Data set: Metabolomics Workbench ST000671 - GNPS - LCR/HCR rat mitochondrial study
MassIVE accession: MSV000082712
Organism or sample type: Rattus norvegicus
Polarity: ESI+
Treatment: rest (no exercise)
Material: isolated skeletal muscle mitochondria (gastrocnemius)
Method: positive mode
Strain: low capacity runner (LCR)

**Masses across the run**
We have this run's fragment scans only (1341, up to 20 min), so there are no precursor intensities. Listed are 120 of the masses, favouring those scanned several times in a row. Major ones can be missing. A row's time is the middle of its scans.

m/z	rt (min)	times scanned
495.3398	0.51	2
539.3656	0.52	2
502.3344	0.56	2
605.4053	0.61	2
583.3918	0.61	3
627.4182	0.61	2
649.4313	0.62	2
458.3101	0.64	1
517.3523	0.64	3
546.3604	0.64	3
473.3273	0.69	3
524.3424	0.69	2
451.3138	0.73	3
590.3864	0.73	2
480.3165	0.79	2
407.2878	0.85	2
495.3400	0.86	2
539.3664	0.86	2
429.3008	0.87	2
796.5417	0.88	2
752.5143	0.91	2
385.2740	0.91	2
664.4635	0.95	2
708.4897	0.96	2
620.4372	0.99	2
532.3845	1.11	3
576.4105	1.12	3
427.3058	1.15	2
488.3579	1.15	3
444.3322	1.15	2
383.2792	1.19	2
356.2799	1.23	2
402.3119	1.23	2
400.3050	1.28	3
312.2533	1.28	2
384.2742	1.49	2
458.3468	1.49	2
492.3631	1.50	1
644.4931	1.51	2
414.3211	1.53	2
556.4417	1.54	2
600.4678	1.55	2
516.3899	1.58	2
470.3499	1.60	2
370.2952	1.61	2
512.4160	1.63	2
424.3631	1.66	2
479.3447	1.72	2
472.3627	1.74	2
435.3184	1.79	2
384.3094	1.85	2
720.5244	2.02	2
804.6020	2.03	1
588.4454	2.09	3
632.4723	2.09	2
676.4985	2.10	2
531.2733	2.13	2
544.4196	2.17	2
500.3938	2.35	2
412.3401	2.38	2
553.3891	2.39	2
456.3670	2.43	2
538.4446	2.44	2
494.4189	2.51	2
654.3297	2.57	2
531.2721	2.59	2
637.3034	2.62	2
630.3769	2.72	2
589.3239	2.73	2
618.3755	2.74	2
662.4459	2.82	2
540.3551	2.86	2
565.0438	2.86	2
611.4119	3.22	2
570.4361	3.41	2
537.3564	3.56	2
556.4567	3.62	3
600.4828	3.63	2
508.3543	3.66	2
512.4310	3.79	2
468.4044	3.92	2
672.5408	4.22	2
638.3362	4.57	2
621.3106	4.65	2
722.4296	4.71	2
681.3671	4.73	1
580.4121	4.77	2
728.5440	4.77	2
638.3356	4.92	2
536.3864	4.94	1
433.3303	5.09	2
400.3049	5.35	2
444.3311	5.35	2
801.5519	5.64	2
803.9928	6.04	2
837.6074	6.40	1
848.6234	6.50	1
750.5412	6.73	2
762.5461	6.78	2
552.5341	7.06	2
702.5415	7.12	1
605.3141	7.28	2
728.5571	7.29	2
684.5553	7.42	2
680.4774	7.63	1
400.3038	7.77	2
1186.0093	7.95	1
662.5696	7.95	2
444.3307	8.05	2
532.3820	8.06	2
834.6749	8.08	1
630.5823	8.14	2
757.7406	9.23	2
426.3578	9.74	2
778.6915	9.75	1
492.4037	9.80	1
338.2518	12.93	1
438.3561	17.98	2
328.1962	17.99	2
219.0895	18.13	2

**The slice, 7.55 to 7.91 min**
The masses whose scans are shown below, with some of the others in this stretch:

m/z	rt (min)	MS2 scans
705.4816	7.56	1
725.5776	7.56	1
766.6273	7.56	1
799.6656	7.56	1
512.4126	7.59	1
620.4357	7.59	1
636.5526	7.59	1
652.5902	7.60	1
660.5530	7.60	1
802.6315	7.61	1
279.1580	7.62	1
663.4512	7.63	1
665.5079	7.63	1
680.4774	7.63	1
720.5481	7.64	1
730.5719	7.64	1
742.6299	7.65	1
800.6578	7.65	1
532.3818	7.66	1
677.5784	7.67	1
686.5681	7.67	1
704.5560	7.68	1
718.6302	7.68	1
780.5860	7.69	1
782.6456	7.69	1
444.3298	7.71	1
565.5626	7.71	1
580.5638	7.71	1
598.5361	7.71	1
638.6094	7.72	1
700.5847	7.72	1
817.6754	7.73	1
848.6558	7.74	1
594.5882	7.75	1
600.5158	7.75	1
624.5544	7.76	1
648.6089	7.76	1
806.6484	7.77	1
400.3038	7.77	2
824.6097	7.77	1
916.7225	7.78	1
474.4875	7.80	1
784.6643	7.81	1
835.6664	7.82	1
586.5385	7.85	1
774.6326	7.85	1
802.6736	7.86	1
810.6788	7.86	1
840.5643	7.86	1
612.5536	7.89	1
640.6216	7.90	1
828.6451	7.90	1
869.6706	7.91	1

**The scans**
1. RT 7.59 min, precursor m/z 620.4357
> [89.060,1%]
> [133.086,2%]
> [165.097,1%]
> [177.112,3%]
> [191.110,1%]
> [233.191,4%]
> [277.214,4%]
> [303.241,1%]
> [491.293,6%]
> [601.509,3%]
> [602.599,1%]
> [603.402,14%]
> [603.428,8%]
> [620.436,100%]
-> Ion formula probably C32H62NO10+. The call may need more than this one scan.

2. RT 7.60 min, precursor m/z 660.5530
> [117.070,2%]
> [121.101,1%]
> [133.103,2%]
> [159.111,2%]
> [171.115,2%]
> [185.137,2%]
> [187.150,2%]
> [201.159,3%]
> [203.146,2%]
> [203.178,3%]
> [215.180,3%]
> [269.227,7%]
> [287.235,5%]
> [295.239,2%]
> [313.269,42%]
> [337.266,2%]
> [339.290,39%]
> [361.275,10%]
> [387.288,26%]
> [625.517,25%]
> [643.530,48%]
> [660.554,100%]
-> [M+NH4]+ of DG 38:5, C41H70O5 (rule-based lipid annotation). Sum composition; the individual chains are not resolved.
Annotated peaks:
660.554 C41H74NO5+ precursor
643.530 C41H71O5+ loss of NH3
625.517 C41H69O4+ loss of H2O + NH3
387.288 C25H39O3+
361.275 C23H37O3+
339.290 C21H39O3+
287.235 C20H31O+
269.227 C20H29+
215.180 C16H23+
203.178 C15H23+

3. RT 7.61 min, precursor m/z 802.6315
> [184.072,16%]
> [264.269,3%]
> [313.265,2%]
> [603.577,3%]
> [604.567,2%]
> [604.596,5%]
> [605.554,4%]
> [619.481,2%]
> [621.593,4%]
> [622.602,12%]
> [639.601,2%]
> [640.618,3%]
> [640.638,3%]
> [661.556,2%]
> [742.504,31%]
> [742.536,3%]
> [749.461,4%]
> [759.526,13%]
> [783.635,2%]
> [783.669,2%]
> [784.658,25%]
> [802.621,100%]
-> Lipid: PC 37:1 (C45H88NO8P, [M+H]+).
Annotated peaks:
661.556 C38H78O6P+
640.638 C44H82NO+
604.567 C39H74NO3+
264.269 C18H34N+
184.072 C5H15NO4P+

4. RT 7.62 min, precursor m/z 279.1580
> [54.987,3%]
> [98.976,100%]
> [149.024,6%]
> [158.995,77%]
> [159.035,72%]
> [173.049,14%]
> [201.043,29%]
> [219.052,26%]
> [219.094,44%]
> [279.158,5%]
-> Likely calcium adduct ion: CaC10H27N2O4+. Estimated probability 0.73.

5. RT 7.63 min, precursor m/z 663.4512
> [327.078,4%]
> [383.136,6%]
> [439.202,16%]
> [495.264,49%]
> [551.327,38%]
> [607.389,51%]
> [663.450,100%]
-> C42H63O4P, seen as [M+H]+. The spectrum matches Tris(2,4-di-tert-butylphenyl)phosphate, CC(C)(C)c1ccc(OP(=O)(Oc2ccc(C(C)(C)C)cc2C(C)(C)C)Oc2ccc(C(C)(C)C)cc2C(C)(C)C)c(C(C)(C)C)c1 (MSI level 2). Class: Organic acids and derivatives > Organic phosphoric acids and derivatives.
Annotated peaks:
663.450 C42H64O4P+ precursor
607.389 C38H56O4P+ loss of C4H8
551.327 C34H48O4P+
495.264 C30H40O4P+
439.202 C26H32O4P+

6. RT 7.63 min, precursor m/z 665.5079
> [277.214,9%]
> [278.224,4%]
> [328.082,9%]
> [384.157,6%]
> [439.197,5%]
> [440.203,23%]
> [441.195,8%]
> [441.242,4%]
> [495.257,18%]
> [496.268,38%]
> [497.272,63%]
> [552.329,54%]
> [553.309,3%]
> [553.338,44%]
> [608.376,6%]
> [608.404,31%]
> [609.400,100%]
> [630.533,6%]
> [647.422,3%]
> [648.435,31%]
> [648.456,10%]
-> Comes out with scan 2, and together they fit one molecule, C41H70O5, as [M+NH4]+ there and [M+Na]+ here. So this ion is probably C41H70NaO5+.

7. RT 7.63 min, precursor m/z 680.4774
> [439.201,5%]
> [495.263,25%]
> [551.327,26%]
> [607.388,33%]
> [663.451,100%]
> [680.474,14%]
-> Comes out with scan 5, and together they fit one molecule, C42H63O4P, as [M+H]+ there and [M+NH4]+ here. [M+NH4]+ of C42H63O4P, probably Tris(2,4-di-tert-butylphenyl)phosphate, CC(C)(C)c1ccc(OP(=O)(Oc2ccc(C(C)(C)C)cc2C(C)(C)C)Oc2ccc(C(C)(C)C)cc2C(C)(C)C)c(C(C)(C)C)c1. Estimated probability 0.73. Class: Organic phosphoric acids and derivatives.
Annotated peaks:
680.474 C42H67NO4P+ precursor
663.451 C42H64O4P+ loss of NH3
607.388 C38H56O4P+ loss of C4H11N
551.327 C34H48O4P+
495.263 C30H40O4P+
439.201 C26H32O4P+
Ranked candidates for C42H63O4P [M+NH4]+:
Tris(2,4-di-tert-butylphenyl)phosphate, CC(C)(C)c1ccc(OP(=O)(Oc2ccc(C(C)(C)C)cc2C(C)(C)C)Oc2ccc(C(C)(C)C)cc2C(C)(C)C)c(C(C)(C)C)c1: 73%
tris(3,5-ditert-butylphenyl) phosphate, CC(C)(C)c1cc(OP(=O)(Oc2cc(C(C)(C)C)cc(C(C)(C)C)c2)Oc2cc(C(C)(C)C)cc(C(C)(C)C)c2)cc(C(C)(C)C)c1: 4%
something else: 23%

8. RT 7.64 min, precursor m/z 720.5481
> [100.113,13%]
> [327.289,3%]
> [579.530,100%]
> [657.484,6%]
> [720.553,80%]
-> phosphatidylethanolamine; PE 34:0; C39H78NO8P; [M+H]+. Only the total of carbons and double bonds is known.
Annotated peaks:
720.553 C39H79NO8P+ precursor
657.484 C37H70O7P+

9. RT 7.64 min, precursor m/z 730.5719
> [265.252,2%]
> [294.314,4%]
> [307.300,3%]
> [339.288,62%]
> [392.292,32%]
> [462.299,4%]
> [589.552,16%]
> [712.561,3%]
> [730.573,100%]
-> Tentatively the lipid PE O-36:2 (C41H80NO7P, [M+H]+). Estimated probability 0.55.
Annotated peaks:
730.573 C41H81NO7P+ precursor
712.561 C41H79NO6P+ loss of H2O
589.552 C39H73O3+
462.299 C23H45NO6P+
392.292 C20H43NO4P+
339.288 C21H39O3+
307.300 C21H39O+
294.314 C20H40N+

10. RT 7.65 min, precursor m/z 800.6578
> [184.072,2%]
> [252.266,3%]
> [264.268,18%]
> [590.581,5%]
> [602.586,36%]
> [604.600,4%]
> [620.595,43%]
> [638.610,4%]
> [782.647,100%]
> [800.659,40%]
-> C46H90NO9+; most likely C46H89NO9 as [M+H]+. No structure assigned. Estimated probability 1.00. Class: Fatty Acyls.
Annotated peaks:
800.659 C46H90NO9+ precursor
782.647 C46H88NO8+ loss of H2O
620.595 C40H78NO3+
604.600 C40H78NO2+
602.586 C40H76NO2+
264.268 C18H34N+

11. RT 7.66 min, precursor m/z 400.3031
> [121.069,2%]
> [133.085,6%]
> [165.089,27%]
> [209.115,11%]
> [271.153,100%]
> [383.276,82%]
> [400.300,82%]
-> Mass differences fit NH3 to 383.276. Formula candidates: C20H43NNaO5+, score 0.14.

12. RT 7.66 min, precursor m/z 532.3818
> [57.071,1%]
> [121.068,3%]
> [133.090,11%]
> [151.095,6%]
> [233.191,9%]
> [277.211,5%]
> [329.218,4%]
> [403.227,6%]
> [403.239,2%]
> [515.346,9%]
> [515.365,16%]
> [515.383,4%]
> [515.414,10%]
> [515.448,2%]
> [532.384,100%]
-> Ion formula C28H54NO8+; adduct and structure open. This scan alone may not settle the call.

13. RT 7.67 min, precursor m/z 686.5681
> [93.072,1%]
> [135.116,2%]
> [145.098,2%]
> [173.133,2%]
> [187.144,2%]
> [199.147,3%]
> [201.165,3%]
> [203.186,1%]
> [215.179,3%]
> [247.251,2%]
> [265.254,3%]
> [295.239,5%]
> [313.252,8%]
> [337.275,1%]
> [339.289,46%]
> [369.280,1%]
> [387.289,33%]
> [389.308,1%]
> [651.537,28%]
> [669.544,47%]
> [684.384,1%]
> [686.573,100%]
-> diacylglycerol; DG 18:1_22:5; C43H72O5; [M+NH4]+. Double-bond positions are not determined.
Annotated peaks:
686.573 C43H76NO5+ precursor
669.544 C43H73O5+ loss of NH3
651.537 C43H71O4+ loss of H2O + NH3
387.289 C25H39O3+
339.289 C21H39O3+
313.252 C22H33O+
265.254 C18H33O+
215.179 C16H23+
199.147 C15H19+
173.133 C13H17+

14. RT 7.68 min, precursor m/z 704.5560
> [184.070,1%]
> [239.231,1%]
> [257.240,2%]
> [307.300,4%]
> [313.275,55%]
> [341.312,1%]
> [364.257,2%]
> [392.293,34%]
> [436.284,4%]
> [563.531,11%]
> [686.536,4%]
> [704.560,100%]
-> C39H79NO7P+; most likely C39H78NO7P as [M+H]+. No structure assigned. Estimated probability 0.99. Class: Glycerophospholipids.
Annotated peaks:
704.560 C39H79NO7P+ precursor
436.284 C21H43NO6P+
392.293 C20H43NO4P+
313.275 C19H37O3+
307.300 C21H39O+

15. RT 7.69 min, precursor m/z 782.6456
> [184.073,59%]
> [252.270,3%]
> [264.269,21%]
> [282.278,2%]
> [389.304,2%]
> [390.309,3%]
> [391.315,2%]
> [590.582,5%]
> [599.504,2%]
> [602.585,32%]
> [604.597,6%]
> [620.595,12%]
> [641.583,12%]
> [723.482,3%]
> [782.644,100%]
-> Appears at about the same time as scan 10, and the two masses fit one molecule, C46H89NO9, as [M+H]+ there and [M+H-H2O]+ here. Going by this scan only: hexosylceramide; HexCer 18:1;O2/22:1; C46H87NO8; [M+H]+.
Annotated peaks:
782.644 C46H88NO8+ precursor
641.583 C43H77O3+
620.595 C40H78NO3+
604.597 C44H76+•
602.585 C40H76NO2+
264.269 C18H34N+
252.270 C17H34N+

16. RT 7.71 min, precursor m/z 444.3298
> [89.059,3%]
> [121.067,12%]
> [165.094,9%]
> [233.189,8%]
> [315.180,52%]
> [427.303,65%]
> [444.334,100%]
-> [M+NH4]+ of C24H42O6; a weak lead is CC(C)(C)CC(C)(C)c1ccc(OCCOCCOCCOCCOCCO)cc1 or something close to it. Estimated probability 0.53. Class: Benzene and substituted derivatives.
Annotated peaks:
444.334 C24H46NO6+ precursor
427.303 C24H43O6+ loss of NH3
315.180 C16H27O6+
233.189 C16H25O+
Ranked candidates for C24H42O6 [M+NH4]+:
CC(C)(C)CC(C)(C)c1ccc(OCCOCCOCCOCCOCCO)cc1: 43%
CCCCCC(C)(C)c1ccc(OCCOCCOCCOCCOCCO)cc1: 5%
something else: 52%

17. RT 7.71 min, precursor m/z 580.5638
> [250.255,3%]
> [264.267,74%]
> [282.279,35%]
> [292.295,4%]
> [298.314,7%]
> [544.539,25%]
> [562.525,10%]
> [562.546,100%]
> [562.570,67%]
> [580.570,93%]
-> Fragments are those of a ceramide. Mass fits Cer 18:1;O2/19:0, C37H73NO3, as [M+H]+.
Annotated peaks:
580.570 C37H74NO3+ precursor
282.279 C18H36NO+
264.267 C18H34N+

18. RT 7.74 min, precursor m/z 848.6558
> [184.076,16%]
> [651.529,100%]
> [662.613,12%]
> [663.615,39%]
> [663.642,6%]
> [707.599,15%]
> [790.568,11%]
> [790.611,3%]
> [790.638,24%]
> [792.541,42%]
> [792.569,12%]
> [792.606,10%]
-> Ion formula probably C48H91NNaO9+. Another ion of the same compound would help confirm this. Estimated probability 0.75.
Annotated peaks:
184.076 C12H10NO+

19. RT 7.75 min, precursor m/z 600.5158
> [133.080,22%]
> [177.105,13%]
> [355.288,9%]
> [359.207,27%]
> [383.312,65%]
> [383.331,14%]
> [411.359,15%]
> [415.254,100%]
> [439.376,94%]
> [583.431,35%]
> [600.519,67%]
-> Level 3: TG 32:0 | C35H66O6 | [M+NH4]+. Sum composition; the individual chains are not resolved.
Annotated peaks:
600.519 C35H70NO6+ precursor
439.376 C27H51O4+

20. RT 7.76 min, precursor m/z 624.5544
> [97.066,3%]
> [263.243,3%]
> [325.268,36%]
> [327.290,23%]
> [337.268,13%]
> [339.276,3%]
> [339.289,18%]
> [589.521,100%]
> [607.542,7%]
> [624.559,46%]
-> C38H74NO5+; most likely C38H70O5 as [M+NH4]+. No structure assigned. Estimated probability 0.98. Class: Glycerolipids.
Annotated peaks:
624.559 C38H74NO5+ precursor
589.521 C38H69O4+ loss of H2O + NH3
339.289 C21H39O3+
327.290 C20H39O3+

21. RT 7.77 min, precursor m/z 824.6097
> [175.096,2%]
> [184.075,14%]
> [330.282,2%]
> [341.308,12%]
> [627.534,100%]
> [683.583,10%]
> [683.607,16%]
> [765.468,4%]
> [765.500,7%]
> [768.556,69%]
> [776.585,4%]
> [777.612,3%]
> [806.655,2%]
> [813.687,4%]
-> Ion formula probably C45H88NNaO8P+. Another ion of the same compound would help confirm this. Estimated probability 0.77.
Annotated peaks:
768.556 C41H80NNaO8P+ loss of C4H8
627.534 C39H72NaO4+
341.308 C24H39N+•
184.075 C12H10NO+

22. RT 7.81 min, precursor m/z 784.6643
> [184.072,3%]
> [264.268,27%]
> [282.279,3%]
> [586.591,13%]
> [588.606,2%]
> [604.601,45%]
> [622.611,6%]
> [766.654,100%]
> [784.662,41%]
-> C46H90NO8+; most likely C46H89NO8 as [M+H]+. No structure assigned. Estimated probability 1.00. Class: Sphingolipids.
Annotated peaks:
784.662 C46H90NO8+ precursor
766.654 C46H88NO7+ loss of H2O
622.611 C40H80NO3+
604.601 C40H78NO2+
586.591 C40H76NO+
264.268 C18H34N+

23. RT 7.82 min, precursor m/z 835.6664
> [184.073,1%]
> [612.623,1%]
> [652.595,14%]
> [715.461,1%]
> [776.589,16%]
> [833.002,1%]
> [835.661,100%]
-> Lipid SM 42:2;O2 (C47H93N2O6P, [M+Na]+); chains and positions are not fixed. Estimated probability 0.95.
Annotated peaks:
835.661 C47H93N2NaO6P+ precursor
776.589 C44H84NNaO6P+ loss of C3H9N

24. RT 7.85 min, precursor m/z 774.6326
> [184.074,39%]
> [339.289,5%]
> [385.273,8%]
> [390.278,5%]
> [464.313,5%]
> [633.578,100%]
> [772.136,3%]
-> Probably PC O-36:1, C44H88NO7P, as [M+H]+. Estimated probability 0.79.
Annotated peaks:
633.578 C41H77O4+
464.313 C23H47NO6P+
339.289 C21H39O3+
184.074 C5H15NO4P+

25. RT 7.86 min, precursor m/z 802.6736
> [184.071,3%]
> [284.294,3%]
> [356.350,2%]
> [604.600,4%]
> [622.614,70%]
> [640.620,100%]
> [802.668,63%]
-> Mass differences fit C6H10O5 to 640.620, C6H12O6 to 622.614. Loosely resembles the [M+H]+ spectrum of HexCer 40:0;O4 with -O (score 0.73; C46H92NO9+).

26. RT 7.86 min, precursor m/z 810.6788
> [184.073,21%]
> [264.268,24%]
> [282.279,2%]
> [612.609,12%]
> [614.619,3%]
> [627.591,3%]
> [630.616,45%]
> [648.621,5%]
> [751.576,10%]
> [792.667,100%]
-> Ion formula C48H92NO8+; adduct and structure open. Estimated probability 1.00. Class: Sphingolipids.
Annotated peaks:
792.667 C48H90NO7+ loss of H2O
630.616 C42H80NO2+
612.609 C42H78NO+
264.268 C18H34N+

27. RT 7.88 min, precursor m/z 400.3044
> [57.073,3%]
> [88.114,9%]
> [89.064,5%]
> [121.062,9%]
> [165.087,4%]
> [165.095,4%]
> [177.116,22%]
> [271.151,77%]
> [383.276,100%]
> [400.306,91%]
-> Ion formula C22H42NO5+; adduct and structure open. This scan alone may not settle the call.

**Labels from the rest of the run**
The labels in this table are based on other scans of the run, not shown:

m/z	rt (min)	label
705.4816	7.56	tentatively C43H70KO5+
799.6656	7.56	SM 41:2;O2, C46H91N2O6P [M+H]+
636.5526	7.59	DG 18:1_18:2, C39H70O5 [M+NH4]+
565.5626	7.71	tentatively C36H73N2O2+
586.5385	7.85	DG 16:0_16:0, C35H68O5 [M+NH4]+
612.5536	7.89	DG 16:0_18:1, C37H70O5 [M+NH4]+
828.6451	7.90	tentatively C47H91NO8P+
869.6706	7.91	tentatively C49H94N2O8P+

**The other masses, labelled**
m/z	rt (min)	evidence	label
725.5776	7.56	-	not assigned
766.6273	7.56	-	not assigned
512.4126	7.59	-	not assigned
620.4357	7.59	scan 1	tentatively C32H62NO10+
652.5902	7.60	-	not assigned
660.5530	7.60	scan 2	DG 38:5, C41H70O5 [M+NH4]+
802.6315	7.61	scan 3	PC 37:1, C45H88NO8P [M+H]+
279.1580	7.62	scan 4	probably a calcium adduct ion
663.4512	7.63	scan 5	putatively Tris(2,4-di-tert-butylphenyl)phosphate, C42H63O4P [M+H]+, usually a lab contaminant
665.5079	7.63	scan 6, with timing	probably [M+Na]+ of the molecule that gives 660.5530 (DG 38:5)
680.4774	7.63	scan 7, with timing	probably [M+NH4]+ of the molecule that gives 663.4512 (putatively Tris(2,4-di-tert-butylphenyl)phosphate), usually a lab contaminant
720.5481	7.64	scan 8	PE 34:0, C39H78NO8P [M+H]+
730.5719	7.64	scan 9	tentatively PE O-36:2, C41H80NO7P [M+H]+
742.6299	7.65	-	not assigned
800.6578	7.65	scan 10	probably C46H89NO9 [M+H]+
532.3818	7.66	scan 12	probably C28H54NO8+
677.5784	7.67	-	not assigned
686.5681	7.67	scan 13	DG 18:1_22:5, C43H72O5 [M+NH4]+
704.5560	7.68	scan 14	probably C39H78NO7P [M+H]+
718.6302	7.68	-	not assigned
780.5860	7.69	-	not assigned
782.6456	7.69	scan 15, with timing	HexCer 18:1;O2/22:1, C46H87NO8 [M+H]+, though it may just be [M+H-H2O]+ of the molecule that gives 800.6578 (C46H89NO9)
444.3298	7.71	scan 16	tentatively CC(C)(C)CC(C)(C)c1ccc(OCCOCCOCCOCCOCCO)cc1 or an isomer, C24H42O6 [M+NH4]+, usually a lab contaminant
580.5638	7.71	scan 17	Cer 18:1;O2/19:0, C37H73NO3 [M+H]+
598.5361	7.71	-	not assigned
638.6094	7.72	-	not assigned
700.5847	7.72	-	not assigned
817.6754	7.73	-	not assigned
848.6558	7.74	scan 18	tentatively C48H91NNaO9+
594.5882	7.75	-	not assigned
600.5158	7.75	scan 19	TG 32:0, C35H66O6 [M+NH4]+
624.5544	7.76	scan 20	probably C38H70O5 [M+NH4]+
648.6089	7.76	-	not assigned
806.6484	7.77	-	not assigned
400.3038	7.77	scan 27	probably C22H42NO5+
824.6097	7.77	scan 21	tentatively C45H88NNaO8P+
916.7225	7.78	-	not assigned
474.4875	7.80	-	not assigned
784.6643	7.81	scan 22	probably C46H89NO8 [M+H]+
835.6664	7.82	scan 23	SM 42:2;O2, C47H93N2O6P [M+Na]+
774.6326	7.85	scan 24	likely PC O-36:1, C44H88NO7P [M+H]+
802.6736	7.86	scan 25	not assigned
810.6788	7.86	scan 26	C48H92NO8+
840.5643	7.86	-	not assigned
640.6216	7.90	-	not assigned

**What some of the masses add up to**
- At 7.60 min, 2 masses probably come from one molecule, DG 38:5 (C41H70O5): 660.5530 [M+NH4]+ and 665.5079 [M+Na]+.
- At 7.63 min, 2 masses probably come from one molecule, putatively Tris(2,4-di-tert-butylphenyl)phosphate (C42H63O4P), usually a lab contaminant: 663.4512 [M+H]+ and 680.4774 [M+NH4]+.